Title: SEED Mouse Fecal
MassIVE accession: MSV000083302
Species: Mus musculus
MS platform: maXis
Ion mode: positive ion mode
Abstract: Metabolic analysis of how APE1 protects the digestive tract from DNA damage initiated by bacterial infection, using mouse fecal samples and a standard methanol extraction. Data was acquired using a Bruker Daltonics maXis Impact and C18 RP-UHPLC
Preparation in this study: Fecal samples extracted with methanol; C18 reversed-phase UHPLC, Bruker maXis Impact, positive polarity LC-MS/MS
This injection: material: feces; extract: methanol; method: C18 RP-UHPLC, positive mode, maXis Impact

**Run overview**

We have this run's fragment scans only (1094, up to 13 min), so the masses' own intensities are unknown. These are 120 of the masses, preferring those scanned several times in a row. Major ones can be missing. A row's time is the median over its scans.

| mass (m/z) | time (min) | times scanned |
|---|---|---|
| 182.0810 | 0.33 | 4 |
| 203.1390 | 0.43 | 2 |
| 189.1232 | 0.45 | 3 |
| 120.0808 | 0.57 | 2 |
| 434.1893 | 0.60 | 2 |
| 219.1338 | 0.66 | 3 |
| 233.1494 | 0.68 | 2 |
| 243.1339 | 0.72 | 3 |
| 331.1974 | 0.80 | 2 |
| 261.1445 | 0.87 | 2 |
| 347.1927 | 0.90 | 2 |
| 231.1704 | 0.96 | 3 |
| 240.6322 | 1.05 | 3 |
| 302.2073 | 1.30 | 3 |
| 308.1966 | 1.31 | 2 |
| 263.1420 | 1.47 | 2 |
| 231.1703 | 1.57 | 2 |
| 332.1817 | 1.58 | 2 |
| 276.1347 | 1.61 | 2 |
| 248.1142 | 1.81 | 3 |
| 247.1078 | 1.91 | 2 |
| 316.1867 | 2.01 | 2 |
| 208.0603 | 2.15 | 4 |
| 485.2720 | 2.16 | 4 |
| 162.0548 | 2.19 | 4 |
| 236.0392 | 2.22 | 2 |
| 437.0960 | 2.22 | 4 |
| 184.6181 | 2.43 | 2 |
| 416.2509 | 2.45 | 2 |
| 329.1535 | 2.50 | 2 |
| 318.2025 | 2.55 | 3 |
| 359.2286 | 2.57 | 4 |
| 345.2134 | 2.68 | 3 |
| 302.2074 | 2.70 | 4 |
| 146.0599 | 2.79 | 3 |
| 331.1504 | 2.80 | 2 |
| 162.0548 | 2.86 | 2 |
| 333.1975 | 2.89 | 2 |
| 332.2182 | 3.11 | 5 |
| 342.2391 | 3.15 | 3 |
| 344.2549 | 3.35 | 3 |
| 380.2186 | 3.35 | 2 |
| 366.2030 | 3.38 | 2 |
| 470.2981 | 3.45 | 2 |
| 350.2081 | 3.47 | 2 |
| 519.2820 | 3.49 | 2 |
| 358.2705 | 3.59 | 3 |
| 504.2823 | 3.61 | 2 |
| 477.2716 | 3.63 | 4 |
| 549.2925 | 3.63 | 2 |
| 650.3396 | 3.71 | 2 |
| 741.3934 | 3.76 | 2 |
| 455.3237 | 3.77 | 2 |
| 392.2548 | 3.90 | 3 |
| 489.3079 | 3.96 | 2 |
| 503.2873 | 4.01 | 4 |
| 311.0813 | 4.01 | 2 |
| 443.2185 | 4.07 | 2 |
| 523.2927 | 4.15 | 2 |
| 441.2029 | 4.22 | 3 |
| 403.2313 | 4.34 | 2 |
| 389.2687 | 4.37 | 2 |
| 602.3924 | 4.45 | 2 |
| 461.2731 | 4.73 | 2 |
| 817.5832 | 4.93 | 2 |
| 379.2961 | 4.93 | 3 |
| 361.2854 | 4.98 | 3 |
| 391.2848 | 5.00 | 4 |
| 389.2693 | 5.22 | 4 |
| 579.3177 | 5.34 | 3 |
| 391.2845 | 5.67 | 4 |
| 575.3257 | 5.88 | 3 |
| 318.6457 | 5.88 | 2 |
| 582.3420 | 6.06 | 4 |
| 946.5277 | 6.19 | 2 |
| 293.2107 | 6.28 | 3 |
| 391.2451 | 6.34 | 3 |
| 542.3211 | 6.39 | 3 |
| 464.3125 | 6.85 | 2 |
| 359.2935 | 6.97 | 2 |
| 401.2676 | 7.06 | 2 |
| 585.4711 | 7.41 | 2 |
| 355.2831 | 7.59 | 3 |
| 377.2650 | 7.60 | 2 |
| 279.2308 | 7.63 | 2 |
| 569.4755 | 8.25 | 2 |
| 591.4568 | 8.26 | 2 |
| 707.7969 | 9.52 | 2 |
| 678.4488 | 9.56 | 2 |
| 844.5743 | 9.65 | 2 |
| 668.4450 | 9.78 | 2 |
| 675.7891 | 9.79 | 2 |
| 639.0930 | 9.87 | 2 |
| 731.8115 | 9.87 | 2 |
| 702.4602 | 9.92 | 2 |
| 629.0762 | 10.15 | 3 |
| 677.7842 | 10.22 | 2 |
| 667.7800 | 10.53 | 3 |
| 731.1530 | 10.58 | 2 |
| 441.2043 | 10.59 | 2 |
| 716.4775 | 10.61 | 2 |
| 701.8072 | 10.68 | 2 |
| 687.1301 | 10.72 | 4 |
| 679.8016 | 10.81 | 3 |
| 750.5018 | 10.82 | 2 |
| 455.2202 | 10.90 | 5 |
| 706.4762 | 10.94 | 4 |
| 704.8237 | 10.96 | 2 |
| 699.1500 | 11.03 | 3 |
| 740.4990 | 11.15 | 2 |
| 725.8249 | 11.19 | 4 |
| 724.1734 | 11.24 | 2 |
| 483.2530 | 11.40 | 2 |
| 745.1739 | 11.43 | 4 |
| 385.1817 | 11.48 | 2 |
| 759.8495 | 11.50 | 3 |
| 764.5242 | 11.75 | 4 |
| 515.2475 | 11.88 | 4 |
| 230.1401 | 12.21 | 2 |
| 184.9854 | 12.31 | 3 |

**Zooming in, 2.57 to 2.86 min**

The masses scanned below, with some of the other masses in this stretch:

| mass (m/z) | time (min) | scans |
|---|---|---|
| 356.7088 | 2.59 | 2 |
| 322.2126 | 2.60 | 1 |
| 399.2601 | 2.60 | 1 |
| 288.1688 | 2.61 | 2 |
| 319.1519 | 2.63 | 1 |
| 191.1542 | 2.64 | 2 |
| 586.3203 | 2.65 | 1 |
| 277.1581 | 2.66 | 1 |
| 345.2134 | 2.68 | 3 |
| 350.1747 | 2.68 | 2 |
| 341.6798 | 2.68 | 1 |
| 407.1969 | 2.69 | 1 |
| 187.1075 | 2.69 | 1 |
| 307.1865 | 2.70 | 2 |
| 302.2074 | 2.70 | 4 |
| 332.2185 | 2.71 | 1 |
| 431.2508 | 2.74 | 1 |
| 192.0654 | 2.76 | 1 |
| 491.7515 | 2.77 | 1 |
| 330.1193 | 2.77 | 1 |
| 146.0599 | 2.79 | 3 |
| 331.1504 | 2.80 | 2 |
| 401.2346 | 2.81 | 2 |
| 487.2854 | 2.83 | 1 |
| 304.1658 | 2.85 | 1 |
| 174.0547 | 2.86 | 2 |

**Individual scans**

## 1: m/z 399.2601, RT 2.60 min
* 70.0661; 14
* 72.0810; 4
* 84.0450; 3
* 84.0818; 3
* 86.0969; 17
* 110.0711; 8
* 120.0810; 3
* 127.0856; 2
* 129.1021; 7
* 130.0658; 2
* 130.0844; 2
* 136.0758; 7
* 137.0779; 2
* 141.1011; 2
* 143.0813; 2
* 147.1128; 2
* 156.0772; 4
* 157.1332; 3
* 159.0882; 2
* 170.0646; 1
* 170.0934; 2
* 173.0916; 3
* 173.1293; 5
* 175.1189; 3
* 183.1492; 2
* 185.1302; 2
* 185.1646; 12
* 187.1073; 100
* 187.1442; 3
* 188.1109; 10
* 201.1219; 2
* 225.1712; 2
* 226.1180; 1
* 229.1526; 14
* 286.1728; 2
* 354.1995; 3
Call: Ion C19H35N4O5+, likely [M+H]+ of C19H34N4O5; structure open.
Chance of each structure for C19H34N4O5 [M+H]+:
- CC(C)CC(N)C(=O)NC(C(=O)N1CCCC1C(=O)NC(C)C(=O)O)C(C)C (in silico) (0.06)
- CCC(C)C(N)C(=O)NC(C(=O)N1CCCC1C(=O)NC(C)C(=O)O)C(C)C (in silico) (0.04)
- CCC(C)C(NC(=O)C(N)C(C)C)C(=O)N1CCCC1C(=O)NC(C)C(=O)O (in silico) (0.04)
- not listed (0.86)
Peak assignments:
- 70.0661 C4H8N+
- 72.0810 C4H10N+
- 86.0969 C5H12N+
- 110.0711 C5H8N3+
- 129.1021 C6H13N2O+
- 136.0758 C8H10NO+
- 173.1293 C8H17N2O2+
- 185.1646 C10H21N2O+
- 187.1073 C8H15N2O3+

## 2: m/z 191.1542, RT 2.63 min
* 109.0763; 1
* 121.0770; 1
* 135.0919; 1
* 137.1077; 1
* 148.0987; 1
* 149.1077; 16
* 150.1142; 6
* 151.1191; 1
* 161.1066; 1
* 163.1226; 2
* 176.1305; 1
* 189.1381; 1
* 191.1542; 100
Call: Ion C12H19N2+, likely [M+H]+ of C12H18N2; structure open.
Peak assignments:
- 109.0763 C6H9N2+ (C6H10 lost)
- 121.0770 C7H9N2+ (C5H10 lost)
- 135.0919 C8H11N2+ (C4H8 lost)
- 137.1077 C8H13N2+ (C4H6 lost)
- 149.1077 C9H13N2+ (C3H6 lost)
- 150.1142 C9H14N2+•
- 161.1066 C10H13N2+ (C2H6 lost)
- 163.1226 C10H15N2+ (C2H4 lost)
- 191.1542 C12H19N2+ (precursor)

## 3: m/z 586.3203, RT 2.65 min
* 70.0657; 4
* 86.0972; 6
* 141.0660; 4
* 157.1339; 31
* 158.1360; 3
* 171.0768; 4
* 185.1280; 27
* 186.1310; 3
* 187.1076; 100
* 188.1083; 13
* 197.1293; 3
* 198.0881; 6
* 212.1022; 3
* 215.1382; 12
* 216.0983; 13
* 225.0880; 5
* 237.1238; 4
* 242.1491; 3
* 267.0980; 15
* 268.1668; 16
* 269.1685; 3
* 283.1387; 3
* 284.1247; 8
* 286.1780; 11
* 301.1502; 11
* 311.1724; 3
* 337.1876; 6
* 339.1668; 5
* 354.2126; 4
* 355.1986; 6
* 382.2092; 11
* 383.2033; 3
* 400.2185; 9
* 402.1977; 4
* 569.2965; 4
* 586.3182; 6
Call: Ion C25H44N7O9+, likely [M+H]+ of C25H43N7O9; structure open.
Peak assignments:
- 86.0972 C5H12N+
- 157.1339 C8H17N2O+
- 171.0768 C7H11N2O3+
- 185.1280 C9H17N2O2+
- 187.1076 C8H15N2O3+
- 198.0881 C8H12N3O3+
- 215.1382 C10H19N2O3+
- 400.2185 C17H30N5O6+ (C8H14N2O3 lost)
- 569.2965 C25H41N6O9+ (NH3 lost)
- 586.3182 C25H44N7O9+ (precursor)

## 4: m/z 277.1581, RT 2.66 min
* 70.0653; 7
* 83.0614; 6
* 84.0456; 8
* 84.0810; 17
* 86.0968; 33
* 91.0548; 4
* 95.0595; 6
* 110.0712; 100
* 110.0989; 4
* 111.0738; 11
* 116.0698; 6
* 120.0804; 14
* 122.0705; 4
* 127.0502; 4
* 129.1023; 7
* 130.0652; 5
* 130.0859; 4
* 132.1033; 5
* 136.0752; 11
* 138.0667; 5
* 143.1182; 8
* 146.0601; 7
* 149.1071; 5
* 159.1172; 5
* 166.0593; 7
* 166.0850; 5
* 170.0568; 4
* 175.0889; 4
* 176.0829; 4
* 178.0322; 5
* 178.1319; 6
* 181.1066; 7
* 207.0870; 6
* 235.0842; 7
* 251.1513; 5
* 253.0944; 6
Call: Ion formula C12H25N2O3S+; adduct and structure open. A better scan would help confirm this.

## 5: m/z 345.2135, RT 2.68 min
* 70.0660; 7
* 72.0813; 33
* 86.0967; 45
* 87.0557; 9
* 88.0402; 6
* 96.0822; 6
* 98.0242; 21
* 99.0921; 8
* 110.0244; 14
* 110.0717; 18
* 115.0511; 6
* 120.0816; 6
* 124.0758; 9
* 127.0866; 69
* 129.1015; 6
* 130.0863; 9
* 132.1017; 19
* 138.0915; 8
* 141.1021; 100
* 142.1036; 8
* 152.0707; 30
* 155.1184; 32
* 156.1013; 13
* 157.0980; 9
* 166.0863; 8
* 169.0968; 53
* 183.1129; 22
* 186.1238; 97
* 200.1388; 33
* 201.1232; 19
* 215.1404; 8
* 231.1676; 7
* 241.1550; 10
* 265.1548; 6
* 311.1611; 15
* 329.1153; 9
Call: Ion C15H29N4O5+, likely [M+H]+ of C15H28N4O5; structure open.
Chance of each structure for C15H28N4O5 [M+H]+:
- Asn-Val-Leu, CC(C)CC(NC(=O)C(NC(=O)C(N)CC(N)=O)C(C)C)C(=O)O (0.19)
- Asn-Val-Ile, CCC(C)C(NC(=O)C(NC(=O)C(N)CC(N)=O)C(C)C)C(=O)O (0.05)
- not listed (0.76)
Peak assignments:
- 70.0660 C4H8N+
- 72.0813 C4H10N+
- 86.0967 C5H12N+
- 87.0557 C3H7N2O+
- 88.0402 C3H6NO2+
- 98.0242 C4H4NO2+
- 99.0921 C5H11N2+
- 110.0244 C5H4NO2+
- 110.0717 C5H8N3+
- 115.0511 C4H7N2O2+
- 124.0758 C7H10NO+
- 127.0866 C6H11N2O+
- 129.1015 C6H13N2O+
- 130.0863 C6H12NO2+
- 132.1017 C6H14NO2+
- 138.0915 C8H12NO+
- 141.1021 C7H13N2O+
- 152.0707 C8H10NO2+ (C7H19N3O3 lost)
- 155.1184 C8H15N2O+ (C7H14N2O4 lost)
- 156.1013 C8H14NO2+ (C7H15N3O3 lost)
- 157.0980 C7H13N2O2+ (C8H16N2O3 lost)
- 166.0863 C9H12NO2+ (C6H17N3O3 lost)
- 169.0968 C8H13N2O2+ (C7H16N2O3 lost)
- 183.1129 C9H15N2O2+ (C6H14N2O3 lost)
- 186.1238 C8H16N3O2+ (C7H13NO3 lost)
- 200.1388 C9H18N3O2+ (C6H11NO3 lost)
- 201.1232 C9H17N2O3+ (C6H12N2O2 lost)
- 215.1404 C10H19N2O3+ (C5H10N2O2 lost)
- 241.1550 C12H21N2O3+ (C3H8N2O2 lost)
- 265.1548 C14H21N2O3+

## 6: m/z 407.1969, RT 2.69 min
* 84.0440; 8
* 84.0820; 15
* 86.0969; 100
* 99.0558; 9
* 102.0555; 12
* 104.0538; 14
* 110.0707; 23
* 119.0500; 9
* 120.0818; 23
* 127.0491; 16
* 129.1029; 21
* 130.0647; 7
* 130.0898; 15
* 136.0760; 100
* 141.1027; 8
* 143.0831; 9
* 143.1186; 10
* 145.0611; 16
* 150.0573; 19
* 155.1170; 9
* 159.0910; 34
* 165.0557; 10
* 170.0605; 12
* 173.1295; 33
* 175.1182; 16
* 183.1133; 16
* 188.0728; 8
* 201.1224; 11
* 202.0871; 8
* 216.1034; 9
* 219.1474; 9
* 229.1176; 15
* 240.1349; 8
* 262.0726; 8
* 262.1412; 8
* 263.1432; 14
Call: By mass alone: 159.0910 C10H11N2+, 143.1186 C7H15N2O+, 141.1027 C7H13N2O+, 130.0647 C9H8N+, 129.1029 C6H13N2O+, 110.0707 C5H8N3+, 102.0555 C4H8NO2+, 99.0558 C4H7N2O+, 86.0969 C5H12N+, 84.0440 C4H6NO+. Possible markers: 159.0910 (tryptophan immonium), 110.0707 (histidine immonium), 86.0969 (leucine or isoleucine immonium).

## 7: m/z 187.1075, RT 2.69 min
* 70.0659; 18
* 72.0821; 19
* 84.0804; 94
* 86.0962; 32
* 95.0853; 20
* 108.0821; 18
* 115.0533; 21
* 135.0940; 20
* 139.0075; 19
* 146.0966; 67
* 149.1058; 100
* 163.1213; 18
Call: Ion formula C8H15N2O3+; adduct and structure open. May be an in-source fragment.

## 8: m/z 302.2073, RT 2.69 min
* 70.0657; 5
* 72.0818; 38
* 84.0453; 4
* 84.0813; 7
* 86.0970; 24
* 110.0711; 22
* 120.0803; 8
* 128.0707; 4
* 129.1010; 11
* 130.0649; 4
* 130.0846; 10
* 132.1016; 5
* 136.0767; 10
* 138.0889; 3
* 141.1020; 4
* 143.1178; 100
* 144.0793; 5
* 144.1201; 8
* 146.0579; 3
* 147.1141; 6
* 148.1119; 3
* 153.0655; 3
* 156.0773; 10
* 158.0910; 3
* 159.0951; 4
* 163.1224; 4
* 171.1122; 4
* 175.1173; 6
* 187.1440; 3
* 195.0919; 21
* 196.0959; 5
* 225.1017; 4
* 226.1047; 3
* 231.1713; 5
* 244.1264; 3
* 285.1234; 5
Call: Ion C14H28N3O4+, likely [M+H]+ of C14H27N3O4; structure open.
Chance of each structure for C14H27N3O4 [M+H]+:
- Ala-Val-Leu, CC(C)CC(NC(=O)C(NC(=O)C(C)N)C(C)C)C(=O)O (0.19)
- Ala-Val-Ile, CCC(C)C(NC(=O)C(NC(=O)C(C)N)C(C)C)C(=O)O (0.11)
- not listed (0.70)
Peak assignments:
- 70.0657 C4H8N+
- 72.0818 C4H10N+
- 84.0453 C4H6NO+
- 84.0813 C5H10N+
- 86.0970 C5H12N+
- 110.0711 C5H8N3+ (C9H20O4 lost)
- 132.1016 C6H14NO2+ (C8H14N2O2 lost)
- 136.0767 C8H10NO+
- 141.1020 C7H13N2O+ (C7H15NO3 lost)
- 143.1178 C7H15N2O+ (C7H13NO3 lost)
- 156.0773 C6H10N3O2+ (C8H18O2 lost)
- 163.1224 C10H15N2+
- 171.1122 C8H15N2O2+ (C6H13NO2 lost)
- 231.1713 C11H23N2O3+ (C3H5NO lost)

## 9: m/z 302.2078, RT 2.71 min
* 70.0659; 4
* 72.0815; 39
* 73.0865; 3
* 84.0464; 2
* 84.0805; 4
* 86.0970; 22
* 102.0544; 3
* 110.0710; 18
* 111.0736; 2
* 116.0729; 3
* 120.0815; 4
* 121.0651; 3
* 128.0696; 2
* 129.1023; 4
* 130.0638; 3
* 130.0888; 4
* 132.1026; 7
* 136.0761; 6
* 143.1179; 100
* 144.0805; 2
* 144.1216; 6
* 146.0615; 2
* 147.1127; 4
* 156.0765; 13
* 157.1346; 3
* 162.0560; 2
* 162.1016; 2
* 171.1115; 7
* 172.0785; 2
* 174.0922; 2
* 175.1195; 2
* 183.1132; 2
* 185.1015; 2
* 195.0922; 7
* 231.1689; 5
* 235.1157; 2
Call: Ion C14H28N3O4+, likely [M+H]+ of C14H27N3O4; structure open.
Chance of each structure for C14H27N3O4 [M+H]+:
- Ala-Val-Leu, CC(C)CC(NC(=O)C(NC(=O)C(C)N)C(C)C)C(=O)O (0.19)
- Ala-Val-Ile, CCC(C)C(NC(=O)C(NC(=O)C(C)N)C(C)C)C(=O)O (0.11)
- not listed (0.70)
Peak assignments:
- 72.0815 C4H10N+
- 84.0805 C5H10N+
- 86.0970 C5H12N+
- 110.0710 C5H8N3+ (C9H20O4 lost)
- 132.1026 C6H14NO2+ (C8H14N2O2 lost)
- 136.0761 C8H10NO+
- 143.1179 C7H15N2O+ (C7H13NO3 lost)
- 147.1127 C6H15N2O2+ (C8H13NO2 lost)
- 156.0765 C6H10N3O2+ (C8H18O2 lost)
- 171.1115 C8H15N2O2+ (C6H13NO2 lost)
- 231.1689 C11H23N2O3+ (C3H5NO lost)

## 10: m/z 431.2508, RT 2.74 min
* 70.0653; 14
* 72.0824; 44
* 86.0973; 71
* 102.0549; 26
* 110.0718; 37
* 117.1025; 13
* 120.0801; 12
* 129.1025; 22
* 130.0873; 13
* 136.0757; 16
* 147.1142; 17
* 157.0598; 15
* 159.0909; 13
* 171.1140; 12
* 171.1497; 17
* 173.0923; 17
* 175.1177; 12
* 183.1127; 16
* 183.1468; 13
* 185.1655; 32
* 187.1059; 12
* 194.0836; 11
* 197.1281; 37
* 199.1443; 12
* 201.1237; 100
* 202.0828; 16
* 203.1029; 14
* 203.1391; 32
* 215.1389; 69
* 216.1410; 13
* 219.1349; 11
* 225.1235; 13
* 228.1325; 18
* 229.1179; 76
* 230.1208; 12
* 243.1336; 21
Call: Ion C19H35N4O7+, likely [M+H]+ of C19H34N4O7; structure open.
Peak assignments:
- 70.0653 C4H8N+
- 86.0973 C5H12N+
- 102.0549 C4H8NO2+
- 110.0718 C5H8N3+
- 117.1025 C5H13N2O+
- 129.1025 C6H13N2O+
- 130.0873 C6H12NO2+
- 136.0757 C8H10NO+
- 157.0598 C6H9N2O3+
- 159.0909 C10H11N2+
- 171.1140 C8H15N2O2+
- 171.1497 C9H19N2O+
- 173.0923 C7H13N2O3+
- 175.1177 C6H15N4O2+
- 183.1127 C9H15N2O2+
- 185.1655 C10H21N2O+
- 194.0836 C13H10N2+•
- 197.1281 C10H17N2O2+
- 199.1443 C10H19N2O2+
- 201.1237 C9H17N2O3+
- 202.0828 C7H12N3O4+
- 203.1029 C8H15N2O4+
- 203.1391 C9H19N2O3+
- 215.1389 C10H19N2O3+
- 219.1349 C9H19N2O4+
- 225.1235 C11H17N2O3+
- 229.1179 C10H17N2O4+
- 243.1336 C11H19N2O4+ (C8H16N2O3 lost)

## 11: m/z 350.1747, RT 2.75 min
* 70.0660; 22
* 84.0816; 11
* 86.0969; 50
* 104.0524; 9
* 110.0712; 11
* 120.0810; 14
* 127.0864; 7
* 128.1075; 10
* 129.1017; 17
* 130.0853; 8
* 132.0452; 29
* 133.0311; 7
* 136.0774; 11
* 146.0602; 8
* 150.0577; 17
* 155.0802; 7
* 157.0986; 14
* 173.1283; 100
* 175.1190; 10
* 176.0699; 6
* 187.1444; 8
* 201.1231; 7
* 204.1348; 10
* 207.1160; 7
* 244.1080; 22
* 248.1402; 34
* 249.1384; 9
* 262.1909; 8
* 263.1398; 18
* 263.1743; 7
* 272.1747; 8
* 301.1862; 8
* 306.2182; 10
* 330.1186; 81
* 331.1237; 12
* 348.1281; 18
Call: Ion C14H28N3O5S+, likely [M+H]+ of C14H27N3O5S; structure open.
Chance of each structure for C14H27N3O5S [M+H]+:
- Ser-Leu-Met, CSCCC(NC(=O)C(CC(C)C)NC(=O)C(N)CO)C(=O)O (0.10)
- Leu-Ser-Met, CSCCC(NC(=O)C(CO)NC(=O)C(N)CC(C)C)C(=O)O (0.05)
- Ser-Ile-Met, CCC(C)C(NC(=O)C(N)CO)C(=O)NC(CCSC)C(=O)O (0.04)
- Ile-Ser-Met, CCC(C)C(N)C(=O)NC(CO)C(=O)NC(CCSC)C(=O)O (0.04)
- not listed (0.77)
Peak assignments:
- 70.0660 C4H8N+
- 84.0816 C5H10N+
- 86.0969 C5H12N+
- 104.0524 C4H10NS+
- 110.0712 C5H8N3+
- 127.0864 C6H11N2O+
- 128.1075 C7H14NO+
- 129.1017 C6H13N2O+
- 130.0853 C6H12NO2+
- 132.0452 C8H6NO+
- 133.0311 C5H9O2S+
- 146.0602 C9H8NO+
- 150.0577 C5H12NO2S+
- 173.1283 C8H17N2O2+ (C6H11NO3S lost)
- 176.0699 C10H10NO2+
- 187.1444 C9H19N2O2+ (C5H9NO3S lost)
- 201.1231 C9H17N2O3+ (C5H11NO2S lost)
- 204.1348 C8H18N3O3+ (C6H10O2S lost)
- 207.1160 C8H19N2O2S+ (C6H9NO3 lost)
- 248.1402 C13H18N3O2+
- 263.1398 C14H19N2O3+

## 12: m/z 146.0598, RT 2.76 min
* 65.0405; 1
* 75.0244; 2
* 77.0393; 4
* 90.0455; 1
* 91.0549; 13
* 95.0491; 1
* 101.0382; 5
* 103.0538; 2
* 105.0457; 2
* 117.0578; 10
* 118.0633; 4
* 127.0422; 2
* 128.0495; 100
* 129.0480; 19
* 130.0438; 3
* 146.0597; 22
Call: Ion formula C9H8NO+; adduct and structure open. May be an in-source fragment.
Peak assignments:
- 91.0549 C7H7+ (C2HNO lost)
- 101.0382 C8H5+ (CH3NO lost)
- 128.0495 C9H6N+ (H2O lost)
- 146.0597 C9H8NO+ (precursor)

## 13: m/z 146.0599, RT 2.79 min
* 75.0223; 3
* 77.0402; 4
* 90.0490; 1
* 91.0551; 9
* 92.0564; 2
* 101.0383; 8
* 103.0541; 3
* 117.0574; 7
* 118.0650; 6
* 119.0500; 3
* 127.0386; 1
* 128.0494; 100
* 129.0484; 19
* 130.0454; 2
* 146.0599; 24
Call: Ion formula C9H8NO+; adduct and structure open. Likely class: Isoquinolines and derivatives. May be an in-source fragment.
Peak assignments:
- 91.0551 C7H7+ (C2HNO lost)
- 101.0383 C8H5+ (CH3NO lost)
- 118.0650 C8H8N+ (CO lost)
- 128.0494 C9H6N+ (H2O lost)
- 146.0599 C9H8NO+ (precursor)

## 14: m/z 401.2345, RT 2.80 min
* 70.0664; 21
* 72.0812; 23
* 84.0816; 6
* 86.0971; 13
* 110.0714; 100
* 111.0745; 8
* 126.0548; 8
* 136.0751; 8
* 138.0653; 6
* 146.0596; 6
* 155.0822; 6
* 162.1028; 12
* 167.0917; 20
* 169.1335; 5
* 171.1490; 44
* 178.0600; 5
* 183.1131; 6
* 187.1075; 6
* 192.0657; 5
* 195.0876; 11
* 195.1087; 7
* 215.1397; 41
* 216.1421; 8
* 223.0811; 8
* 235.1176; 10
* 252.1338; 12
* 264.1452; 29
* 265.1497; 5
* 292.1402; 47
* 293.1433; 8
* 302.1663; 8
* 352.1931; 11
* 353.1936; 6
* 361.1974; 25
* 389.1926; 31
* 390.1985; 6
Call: By mass alone: 86.0971 C5H12N+, 84.0816 C5H10N+, 72.0812 C4H10N+.

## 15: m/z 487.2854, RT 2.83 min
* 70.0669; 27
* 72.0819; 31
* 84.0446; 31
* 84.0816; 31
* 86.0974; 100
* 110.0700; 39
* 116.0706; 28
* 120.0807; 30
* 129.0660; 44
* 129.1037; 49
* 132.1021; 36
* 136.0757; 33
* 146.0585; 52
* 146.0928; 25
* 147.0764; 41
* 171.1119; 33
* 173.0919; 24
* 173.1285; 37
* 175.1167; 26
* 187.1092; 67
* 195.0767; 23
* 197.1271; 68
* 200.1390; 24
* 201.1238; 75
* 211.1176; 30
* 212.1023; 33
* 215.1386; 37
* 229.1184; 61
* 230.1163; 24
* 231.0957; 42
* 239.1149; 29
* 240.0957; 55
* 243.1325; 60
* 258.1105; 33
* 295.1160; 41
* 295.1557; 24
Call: By mass alone: 116.0706 C5H10NO2+, 86.0974 C5H12N+, 84.0816 C5H10N+, 84.0446 C4H6NO+. Possible markers: 86.0974 (leucine or isoleucine immonium), 84.0816 (lysine or pipecolate immonium), 84.0446 (glutamate or glutamine fragment).

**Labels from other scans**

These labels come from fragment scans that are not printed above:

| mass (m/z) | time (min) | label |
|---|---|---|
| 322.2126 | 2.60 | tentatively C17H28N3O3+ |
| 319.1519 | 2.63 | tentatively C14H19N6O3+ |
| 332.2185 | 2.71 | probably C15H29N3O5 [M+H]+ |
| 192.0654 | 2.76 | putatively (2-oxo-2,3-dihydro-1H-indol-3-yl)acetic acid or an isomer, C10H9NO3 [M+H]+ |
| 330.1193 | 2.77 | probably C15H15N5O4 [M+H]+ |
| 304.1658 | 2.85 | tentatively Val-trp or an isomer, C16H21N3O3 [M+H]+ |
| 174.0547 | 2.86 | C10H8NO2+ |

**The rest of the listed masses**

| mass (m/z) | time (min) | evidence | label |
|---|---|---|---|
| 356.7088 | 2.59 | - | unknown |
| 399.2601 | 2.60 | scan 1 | probably C19H34N4O5 [M+H]+ |
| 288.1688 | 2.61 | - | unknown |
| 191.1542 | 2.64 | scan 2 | probably C12H18N2 [M+H]+ |
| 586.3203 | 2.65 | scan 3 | probably C25H43N7O9 [M+H]+ |
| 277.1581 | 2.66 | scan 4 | probably C12H25N2O3S+ |
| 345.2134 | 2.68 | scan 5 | probably C15H28N4O5 [M+H]+ |
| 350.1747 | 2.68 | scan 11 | probably C14H27N3O5S [M+H]+ |
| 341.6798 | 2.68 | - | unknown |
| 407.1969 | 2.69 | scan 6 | unknown |
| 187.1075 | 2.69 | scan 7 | probably C8H15N2O3+ |
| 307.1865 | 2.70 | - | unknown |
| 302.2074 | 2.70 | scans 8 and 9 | probably C14H27N3O4 [M+H]+ |
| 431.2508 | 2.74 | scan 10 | probably C19H34N4O7 [M+H]+ |
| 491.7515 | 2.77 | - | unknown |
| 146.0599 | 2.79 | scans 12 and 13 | C9H8NO+ |
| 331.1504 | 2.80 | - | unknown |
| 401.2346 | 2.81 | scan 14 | unknown |
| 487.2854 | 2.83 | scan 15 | unknown |